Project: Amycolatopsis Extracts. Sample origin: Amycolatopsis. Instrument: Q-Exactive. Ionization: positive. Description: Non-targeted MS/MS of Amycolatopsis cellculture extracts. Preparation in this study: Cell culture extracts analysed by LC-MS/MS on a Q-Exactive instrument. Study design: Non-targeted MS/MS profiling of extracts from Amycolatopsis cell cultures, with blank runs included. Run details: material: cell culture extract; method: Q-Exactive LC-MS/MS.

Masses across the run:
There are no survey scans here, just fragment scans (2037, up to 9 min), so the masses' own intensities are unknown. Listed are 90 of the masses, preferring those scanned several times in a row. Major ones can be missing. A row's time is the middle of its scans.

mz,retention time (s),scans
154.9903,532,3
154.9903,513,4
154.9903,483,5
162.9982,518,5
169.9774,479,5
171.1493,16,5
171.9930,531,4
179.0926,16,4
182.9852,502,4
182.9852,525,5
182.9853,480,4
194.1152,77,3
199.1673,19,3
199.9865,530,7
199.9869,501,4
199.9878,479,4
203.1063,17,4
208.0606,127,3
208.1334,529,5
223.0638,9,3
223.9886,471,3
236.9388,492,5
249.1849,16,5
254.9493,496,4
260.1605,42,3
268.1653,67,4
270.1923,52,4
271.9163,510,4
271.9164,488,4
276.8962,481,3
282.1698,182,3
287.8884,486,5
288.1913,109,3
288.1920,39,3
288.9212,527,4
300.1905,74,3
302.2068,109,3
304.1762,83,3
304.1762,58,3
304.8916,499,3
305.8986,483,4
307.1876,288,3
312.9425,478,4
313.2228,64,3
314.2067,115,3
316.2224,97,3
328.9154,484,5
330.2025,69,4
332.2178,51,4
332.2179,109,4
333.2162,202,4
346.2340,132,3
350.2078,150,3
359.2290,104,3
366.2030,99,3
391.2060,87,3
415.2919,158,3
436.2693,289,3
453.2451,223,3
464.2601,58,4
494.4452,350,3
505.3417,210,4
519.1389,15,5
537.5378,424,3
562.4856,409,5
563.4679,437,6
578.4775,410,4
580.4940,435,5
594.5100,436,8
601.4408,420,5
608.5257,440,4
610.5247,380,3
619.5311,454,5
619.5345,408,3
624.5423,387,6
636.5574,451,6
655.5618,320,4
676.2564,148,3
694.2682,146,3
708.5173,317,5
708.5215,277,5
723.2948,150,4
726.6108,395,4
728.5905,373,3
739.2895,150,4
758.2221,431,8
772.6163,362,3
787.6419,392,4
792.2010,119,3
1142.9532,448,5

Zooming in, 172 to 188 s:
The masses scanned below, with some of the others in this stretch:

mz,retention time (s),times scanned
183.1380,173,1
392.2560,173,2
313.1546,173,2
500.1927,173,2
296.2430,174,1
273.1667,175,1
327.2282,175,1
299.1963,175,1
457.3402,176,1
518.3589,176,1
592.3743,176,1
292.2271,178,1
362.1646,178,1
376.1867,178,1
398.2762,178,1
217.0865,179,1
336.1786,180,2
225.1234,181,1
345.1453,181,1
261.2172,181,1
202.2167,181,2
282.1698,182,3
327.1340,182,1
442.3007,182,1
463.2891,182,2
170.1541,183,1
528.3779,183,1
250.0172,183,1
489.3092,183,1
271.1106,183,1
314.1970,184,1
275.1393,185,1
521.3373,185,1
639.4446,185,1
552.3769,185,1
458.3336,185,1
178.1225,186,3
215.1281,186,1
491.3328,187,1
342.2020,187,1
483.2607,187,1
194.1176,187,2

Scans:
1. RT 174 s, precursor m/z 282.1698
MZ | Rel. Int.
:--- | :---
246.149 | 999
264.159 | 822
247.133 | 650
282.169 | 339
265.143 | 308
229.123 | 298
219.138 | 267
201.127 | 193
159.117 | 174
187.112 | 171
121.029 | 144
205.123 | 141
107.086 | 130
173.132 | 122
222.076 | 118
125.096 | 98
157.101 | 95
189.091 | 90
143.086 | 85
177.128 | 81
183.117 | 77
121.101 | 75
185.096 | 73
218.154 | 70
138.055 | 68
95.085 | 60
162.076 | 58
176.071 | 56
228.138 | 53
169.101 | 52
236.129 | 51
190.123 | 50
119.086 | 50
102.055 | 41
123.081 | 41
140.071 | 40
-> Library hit: Cycloheximide; C15H23NO4; [M+H]+; CC1CC(C)C(=O)C(C(O)CC2CC(=O)NC(=O)C2)C1.
Fragment ions: 95.085 C7H11+; 107.086 C8H11+; 119.086 C9H11+; 121.029 C7H5O2+; 121.101 C9H13+; 123.081 C8H11O+; 125.096 C8H13O+; 138.055 C7H8NO2+; 140.071 C7H10NO2+; 143.086 C11H11+; 157.101 C12H13+; 159.117 C12H15+; 169.101 C13H13+; 173.132 C13H17+; 177.128 C12H17O+; 183.117 C14H15+; 185.096 C13H13O+; 187.112 C13H15O+; 189.091 C12H13O2+; 201.127 C14H17O+; 205.123 C13H17O2+ (loss of C2H7NO2); 218.154 C14H20NO+ (loss of CH2O2 + H2O); 219.138 C14H19O2+ (loss of CH5NO2); 228.138 C15H18NO+ (loss of 3 H2O); 229.123 C15H17O2+ (loss of 2 H2O + NH3); 246.149 C15H20NO2+ (loss of 2 H2O); 247.133 C15H19O3+ (loss of H2O + NH3); 264.159 C15H22NO3+ (loss of H2O); 265.143 C15H21O4+ (loss of NH3); 282.169 precursor

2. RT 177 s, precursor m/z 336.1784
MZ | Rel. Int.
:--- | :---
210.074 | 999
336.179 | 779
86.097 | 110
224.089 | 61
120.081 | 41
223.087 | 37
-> Best ion formula, uncertain: C16H27NNaO5+. Confidence 0.57.
Fragment ions: 86.097 C5H12N+; 120.081 C8H10N+; 210.074 C8H13NNaO4+; 224.089 C9H15NNaO4+; 336.179 precursor

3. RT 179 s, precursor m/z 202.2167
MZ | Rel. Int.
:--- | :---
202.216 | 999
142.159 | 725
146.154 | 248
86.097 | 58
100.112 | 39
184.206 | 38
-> Ion C12H28NO+, likely [M+H]+ of C12H27NO; structure open. Confidence 0.95.
Candidates for C12H27NO [M+H]+, with the chance of each: 0.16 4-(dibutylamino)butan-2-ol, CCCCN(CCCC)CCC(C)O (in silico); 0.84 something else
Fragment ions: 86.097 C5H12N+; 100.112 C6H14N+; 142.159 C9H20N+ (loss of C3H8O); 146.154 C8H20NO+ (loss of C4H8); 184.206 C12H26N+ (loss of H2O); 202.216 precursor

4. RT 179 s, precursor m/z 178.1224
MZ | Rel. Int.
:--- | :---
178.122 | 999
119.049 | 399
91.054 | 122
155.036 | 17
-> Composition C11H16NO+; not identified further. Confidence 0.99.
Fragment ions: 91.054 C7H7+ (loss of C4H9NO); 119.049 C8H7O+ (loss of C3H9N); 178.122 precursor

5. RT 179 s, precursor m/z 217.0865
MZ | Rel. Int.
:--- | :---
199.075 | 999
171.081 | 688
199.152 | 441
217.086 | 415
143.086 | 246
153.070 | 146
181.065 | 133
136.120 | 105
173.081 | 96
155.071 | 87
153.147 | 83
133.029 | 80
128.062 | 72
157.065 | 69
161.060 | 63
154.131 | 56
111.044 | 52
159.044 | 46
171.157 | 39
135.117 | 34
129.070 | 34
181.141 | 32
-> Ion C13H13O3+, likely [M+H]+ of C13H12O3; structure open. Confidence 0.83.
Fragment ions: 111.044 C6H7O2+; 133.029 C8H5O2+ (loss of C5H8O); 143.086 C11H11+ (loss of C2H2O3); 153.070 C12H9+ (loss of CH2O2 + H2O); 157.065 C11H9O+ (loss of C2H4O2); 159.044 C10H7O2+ (loss of C3H6O); 161.060 C10H9O2+ (loss of C3H4O); 171.081 C12H11O+ (loss of CH2O2); 181.065 C13H9O+ (loss of 2 H2O); 199.075 C13H11O2+ (loss of H2O); 217.086 precursor

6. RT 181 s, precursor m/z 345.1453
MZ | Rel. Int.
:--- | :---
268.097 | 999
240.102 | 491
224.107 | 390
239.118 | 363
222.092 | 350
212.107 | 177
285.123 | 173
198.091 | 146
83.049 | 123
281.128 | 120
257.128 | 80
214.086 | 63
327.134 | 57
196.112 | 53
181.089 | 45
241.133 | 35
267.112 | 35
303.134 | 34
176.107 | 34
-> Best ion formula, uncertain: C18H21N2O5+. Confidence 0.84.
Fragment ions: 83.049 C5H7O+; 196.112 C14H14N+; 198.091 C13H12NO+; 212.107 C14H14NO+; 214.086 C13H12NO2+; 222.092 C15H12NO+; 224.107 C15H14NO+; 239.118 C15H15N2O+; 240.102 C15H14NO2+; 257.128 C15H17N2O2+ (loss of C3H4O3); 268.097 C16H14NO3+ (loss of C2H7NO2); 281.128 C17H17N2O2+ (loss of CH2O2 + H2O); 285.123 C16H17N2O3+ (loss of C2H4O2); 327.134 C18H19N2O4+ (loss of H2O)

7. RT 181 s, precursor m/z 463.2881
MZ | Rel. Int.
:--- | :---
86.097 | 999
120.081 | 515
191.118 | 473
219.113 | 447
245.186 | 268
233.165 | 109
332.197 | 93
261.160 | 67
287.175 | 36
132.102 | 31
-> Best ion formula, uncertain: C22H40N4NaO5+. Another ion of the same compound would help confirm this. Confidence 0.66.
Fragment ions: 86.097 C5H12N+; 120.081 C8H10N+; 191.118 C11H15N2O+; 219.113 C12H15N2O2+; 233.165 C14H21N2O+; 245.186 C12H25N2O3+; 261.160 C15H21N2O2+

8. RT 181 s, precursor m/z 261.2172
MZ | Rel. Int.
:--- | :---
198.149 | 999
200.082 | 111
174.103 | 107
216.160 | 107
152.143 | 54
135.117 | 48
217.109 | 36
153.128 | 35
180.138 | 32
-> Ion C13H29N2O3+, likely [M+NH4]+ of C13H25NO3; structure open. Confidence 0.70.
Candidates for C13H25NO3 [M+NH4]+, with the chance of each: 0.17 CN(C)C(=O)CCCCCCCCCC(=O)O (in silico); 0.05 11-(ethylamino)-11-oxoundecanoic acid, CCNC(=O)CCCCCCCCCC(=O)O; 0.78 something else
Fragment ions: 135.117 C10H15+; 152.143 C10H18N+; 198.149 C11H20NO2+; 216.160 C11H22NO3+ (loss of C2H7N)

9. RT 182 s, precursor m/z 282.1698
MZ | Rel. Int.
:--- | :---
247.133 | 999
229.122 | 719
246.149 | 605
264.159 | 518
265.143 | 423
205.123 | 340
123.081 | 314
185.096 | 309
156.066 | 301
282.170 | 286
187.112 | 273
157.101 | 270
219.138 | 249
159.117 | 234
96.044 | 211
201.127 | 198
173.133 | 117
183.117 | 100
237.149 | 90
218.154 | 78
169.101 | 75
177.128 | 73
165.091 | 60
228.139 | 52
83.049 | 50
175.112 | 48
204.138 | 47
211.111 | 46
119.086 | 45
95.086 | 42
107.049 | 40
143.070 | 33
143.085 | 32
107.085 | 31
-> Cycloheximide, C15H23NO4, [M+H]+, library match (level 2). SMILES CC1CC(C)C(=O)C(C(O)CC2CC(=O)NC(=O)C2)C1 Ambiguous: 5-amino-3-[(2E)-2-(3,5-dimethyl-2-oxocyclohexylidene)ethyl]-5-oxopentanoic acid (CC1CC(=CCC(CC(N)=O)CC(=O)O)C(=O)C(C)C1) fits too. Class: Piperidines.
Fragment ions: 83.049 C5H7O+; 95.086 C7H11+; 96.044 C5H6NO+; 107.085 C8H11+; 119.086 C9H11+; 123.081 C8H11O+; 143.085 C11H11+; 156.066 C7H10NO3+; 157.101 C12H13+; 159.117 C12H15+; 165.091 C10H13O2+; 169.101 C13H13+; 173.133 C13H17+; 175.112 C12H15O+; 177.128 C12H17O+; 183.117 C14H15+; 185.096 C13H13O+; 187.112 C13H15O+; 201.127 C14H17O+; 204.138 C13H18NO+ (loss of C2H6O3); 205.123 C13H17O2+ (loss of C2H7NO2); 211.111 C15H15O+; 218.154 C14H20NO+ (loss of CH2O2 + H2O); 219.138 C14H19O2+ (loss of CH5NO2); 228.139 C15H18NO+ (loss of 3 H2O); 229.122 C15H17O2+ (loss of 2 H2O + NH3); 246.149 C15H20NO2+ (loss of 2 H2O); 247.133 C15H19O3+ (loss of H2O + NH3); 264.159 C15H22NO3+ (loss of H2O); 265.143 C15H21O4+ (loss of NH3); 282.170 precursor

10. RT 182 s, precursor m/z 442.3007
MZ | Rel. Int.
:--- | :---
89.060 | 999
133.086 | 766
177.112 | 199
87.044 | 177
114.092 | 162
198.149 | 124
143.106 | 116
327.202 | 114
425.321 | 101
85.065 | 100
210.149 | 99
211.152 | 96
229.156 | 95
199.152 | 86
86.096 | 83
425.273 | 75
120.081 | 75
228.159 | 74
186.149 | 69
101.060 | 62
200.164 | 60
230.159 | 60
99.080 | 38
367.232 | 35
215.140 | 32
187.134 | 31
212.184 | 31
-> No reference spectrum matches. Candidate ion formulas, none certain: C20H44NO9+, score 0.87. Assuming C20H44NO9+: peaks explained: 425.273 C20H41O9+, 327.202 C14H31O8+, 228.159 C12H22NO3+, 210.149 C12H20NO2+, 200.164 C11H22NO2+, 198.149 C11H20NO2+, 186.149 C10H20NO2+, 177.112 C8H17O4+, 143.106 C8H15O2+, 133.086 C6H13O3+, 101.060 C5H9O2+, 89.060 C4H9O2+, 87.044 C4H7O2+, 85.065 C5H9O+.

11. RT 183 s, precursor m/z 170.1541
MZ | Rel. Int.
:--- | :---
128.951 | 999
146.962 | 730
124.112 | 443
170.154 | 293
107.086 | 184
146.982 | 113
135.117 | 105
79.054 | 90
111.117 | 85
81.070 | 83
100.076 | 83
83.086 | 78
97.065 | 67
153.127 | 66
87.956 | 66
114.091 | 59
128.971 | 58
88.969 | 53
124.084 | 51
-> Best ion formula, uncertain: C10H20NO+. Some main peaks are unassigned, so the spectrum may be mixed.

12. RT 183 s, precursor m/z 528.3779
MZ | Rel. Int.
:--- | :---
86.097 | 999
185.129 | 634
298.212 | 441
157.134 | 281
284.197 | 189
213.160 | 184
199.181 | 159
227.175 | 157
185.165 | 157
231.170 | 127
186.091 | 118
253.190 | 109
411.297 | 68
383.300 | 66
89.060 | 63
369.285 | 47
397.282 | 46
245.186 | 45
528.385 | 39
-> [M+H]+ of C26H49N5O6; a weak lead is CC(C)CC(N)C(=O)NC(C(=O)NC(C)C(=O)NC(CC(C)C)C(=O)NC(CC(C)C)C(=O)O)C(C)C or something close to it. Confidence 0.50.
Fragment ions: 86.097 C5H12N+; 157.134 C8H17N2O+; 185.129 C9H17N2O2+; 185.165 C10H21N2O+; 186.091 C12H12NO+; 199.181 C11H23N2O+; 213.160 C11H21N2O2+; 227.175 C12H23N2O2+; 231.170 C11H23N2O3+; 245.186 C12H25N2O3+; 253.190 C12H23N5O+•; 284.197 C14H26N3O3+; 298.212 C15H28N3O3+; 369.285 C19H37N4O3+; 397.282 C20H37N4O4+; 411.297 C21H39N4O4+

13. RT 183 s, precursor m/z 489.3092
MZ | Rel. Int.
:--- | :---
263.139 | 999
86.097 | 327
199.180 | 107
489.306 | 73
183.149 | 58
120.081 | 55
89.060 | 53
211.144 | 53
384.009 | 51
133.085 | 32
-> Ion C26H41N4O5+, likely [M+H]+ of C26H40N4O5; structure open. Confidence 0.79.
Fragment ions: 86.097 C5H12N+; 120.081 C8H10N+; 183.149 C10H19N2O+; 199.180 C11H23N2O+; 211.144 C11H19N2O2+; 263.139 C14H19N2O3+; 489.306 precursor

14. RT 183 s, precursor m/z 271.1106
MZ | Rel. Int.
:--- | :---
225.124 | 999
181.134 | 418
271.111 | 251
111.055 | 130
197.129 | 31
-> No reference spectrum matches. Candidate ion formulas, none certain: C12H19N2O3S+, score 0.73. The first would be C12H18N2O3S as [M+H]+. Assuming C12H19N2O3S+: fragments: 225.124 C11H17N2O3+, 181.134 C10H17N2O+, 111.055 C5H7N2O+.

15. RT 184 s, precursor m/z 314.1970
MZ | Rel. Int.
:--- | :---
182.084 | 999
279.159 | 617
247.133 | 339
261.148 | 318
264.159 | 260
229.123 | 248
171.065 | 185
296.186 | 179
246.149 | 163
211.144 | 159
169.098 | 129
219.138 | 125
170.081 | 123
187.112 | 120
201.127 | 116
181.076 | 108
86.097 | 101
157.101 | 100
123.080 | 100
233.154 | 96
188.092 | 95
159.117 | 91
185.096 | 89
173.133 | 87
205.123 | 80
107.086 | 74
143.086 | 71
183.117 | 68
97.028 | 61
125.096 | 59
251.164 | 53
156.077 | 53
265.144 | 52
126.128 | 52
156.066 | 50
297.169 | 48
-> Composition C16H28NO5+; not identified further. Confidence 0.99.
Fragment ions: 86.097 C5H12N+; 97.028 C5H5O2+; 107.086 C8H11+; 123.080 C8H11O+; 125.096 C8H13O+; 126.128 C8H16N+; 143.086 C11H11+; 156.066 C7H10NO3+; 157.101 C12H13+; 159.117 C12H15+; 170.081 C8H12NO3+; 171.065 C8H11O4+; 173.133 C13H17+; 183.117 C14H15+; 185.096 C13H13O+; 187.112 C13H15O+; 188.092 C8H14NO4+; 201.127 C14H17O+; 205.123 C13H17O2+; 219.138 C14H19O2+; 229.123 C15H17O2+; 233.154 C15H21O2+; 246.149 C15H20NO2+; 247.133 C15H19O3+; 251.164 C15H23O3+ (loss of CH5NO2); 261.148 C16H21O3+ (loss of 2 H2O + NH3); 264.159 C15H22NO3+; 265.144 C15H21O4+; 279.159 C16H23O4+ (loss of H2O + NH3); 296.186 C16H26NO4+ (loss of H2O); 297.169 C16H25O5+ (loss of NH3)

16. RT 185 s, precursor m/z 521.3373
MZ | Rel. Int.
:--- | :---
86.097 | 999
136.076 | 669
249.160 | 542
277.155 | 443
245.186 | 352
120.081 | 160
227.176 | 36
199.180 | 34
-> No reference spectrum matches. Candidate ion formulas, none certain: C32H45N2O4+, score 0.58. The first would be C32H44N2O4 as [M+H]+. Assuming C32H45N2O4+: peaks explained: 277.155 C15H21N2O3+, 249.160 C14H21N2O2+, 245.186 C12H25N2O3+, 136.076 C8H10NO+, 120.081 C8H10N+, 86.097 C5H12N+.

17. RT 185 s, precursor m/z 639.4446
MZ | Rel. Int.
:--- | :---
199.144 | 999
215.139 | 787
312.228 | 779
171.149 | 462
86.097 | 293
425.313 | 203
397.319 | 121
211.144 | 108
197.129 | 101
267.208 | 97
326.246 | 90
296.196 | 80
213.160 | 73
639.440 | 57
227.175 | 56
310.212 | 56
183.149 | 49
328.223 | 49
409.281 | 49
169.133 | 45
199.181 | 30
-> Ion C32H59N6O7+, likely [M+H]+ of C32H58N6O7; structure open. Confidence 0.84.
Candidates for C32H58N6O7 [M+H]+, with the chance of each: 0.20 CCC(C)C(NC(=O)C(CC(C)C)NC(=O)C(NC(=O)C(N)C(C)C)C(C)C)C(=O)N1CCCC1C(=O)NC(C(=O)O)C(C)C; 0.04 CCC(C)C1NC(=O)C(C(C)C)NC(=O)C(C(C)C)NC(=O)C(C(C)C)N(C)C(=O)C(C(C)O)NC(=O)C(CC(C)C)NC1=O (in silico); 0.76 something else
Fragment ions: 86.097 C5H12N+; 171.149 C9H19N2O+; 183.149 C10H19N2O+; 197.129 C10H17N2O2+; 199.144 C10H19N2O2+; 211.144 C11H19N2O2+; 213.160 C11H21N2O2+; 215.139 C10H19N2O3+; 227.175 C12H23N2O2+; 267.208 C15H27N2O2+; 296.196 C15H26N3O3+; 310.212 C16H28N3O3+; 312.228 C16H30N3O3+; 328.223 C16H30N3O4+; 409.281 C21H37N4O4+; 425.313 C22H41N4O4+; 639.440 precursor

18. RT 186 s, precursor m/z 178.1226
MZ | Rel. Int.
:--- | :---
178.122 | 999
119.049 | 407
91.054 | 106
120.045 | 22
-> Composition C11H16NO+; not identified further. Confidence 0.99.
Fragment ions: 91.054 C7H7+ (loss of C4H9NO); 119.049 C8H7O+ (loss of C3H9N); 120.045 C7H6NO+ (loss of C4H10); 178.122 precursor

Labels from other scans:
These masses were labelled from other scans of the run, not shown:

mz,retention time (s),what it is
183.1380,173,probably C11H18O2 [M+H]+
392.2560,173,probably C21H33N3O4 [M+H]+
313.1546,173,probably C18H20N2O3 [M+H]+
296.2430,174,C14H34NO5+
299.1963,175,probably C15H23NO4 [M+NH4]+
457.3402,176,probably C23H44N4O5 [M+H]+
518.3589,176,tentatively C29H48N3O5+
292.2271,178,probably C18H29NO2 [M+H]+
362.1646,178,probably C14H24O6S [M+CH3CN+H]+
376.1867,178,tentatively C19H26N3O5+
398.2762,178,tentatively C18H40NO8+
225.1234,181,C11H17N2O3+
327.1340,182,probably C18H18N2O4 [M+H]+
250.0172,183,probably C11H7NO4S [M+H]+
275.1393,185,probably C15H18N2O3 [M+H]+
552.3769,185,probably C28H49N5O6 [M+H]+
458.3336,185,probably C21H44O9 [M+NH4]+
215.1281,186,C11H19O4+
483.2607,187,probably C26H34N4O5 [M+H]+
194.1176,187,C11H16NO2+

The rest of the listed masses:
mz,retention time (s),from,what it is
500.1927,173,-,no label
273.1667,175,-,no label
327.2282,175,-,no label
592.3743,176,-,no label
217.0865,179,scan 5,probably C13H12O3 [M+H]+
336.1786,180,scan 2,tentatively C16H27NNaO5+
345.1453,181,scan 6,tentatively C18H21N2O5+
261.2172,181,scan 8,probably C13H25NO3 [M+NH4]+
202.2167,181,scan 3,probably C12H27NO [M+H]+
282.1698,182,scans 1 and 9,"putatively Cycloheximide, C15H23NO4 [M+H]+"
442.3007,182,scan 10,no label
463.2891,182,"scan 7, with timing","tentatively C22H40N4NaO5+, though it may just be [M+Na]+ of the molecule that gives 458.3336 (C21H44O9)"
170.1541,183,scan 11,tentatively C10H20NO+ (the spectrum may be mixed)
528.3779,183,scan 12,"tentatively CC(C)CC(N)C(=O)NC(C(=O)NC(C)C(=O)NC(CC(C)C)C(=O)NC(CC(C)C)C(=O)O)C(C)C or an isomer, C26H49N5O6 [M+H]+"
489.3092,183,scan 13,probably C26H40N4O5 [M+H]+
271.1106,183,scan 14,no label
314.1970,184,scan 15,C16H28NO5+
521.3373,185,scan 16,no label
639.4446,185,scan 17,probably C32H58N6O7 [M+H]+
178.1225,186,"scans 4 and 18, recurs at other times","C11H16NO+ (perhaps background, or a peak's tail)"
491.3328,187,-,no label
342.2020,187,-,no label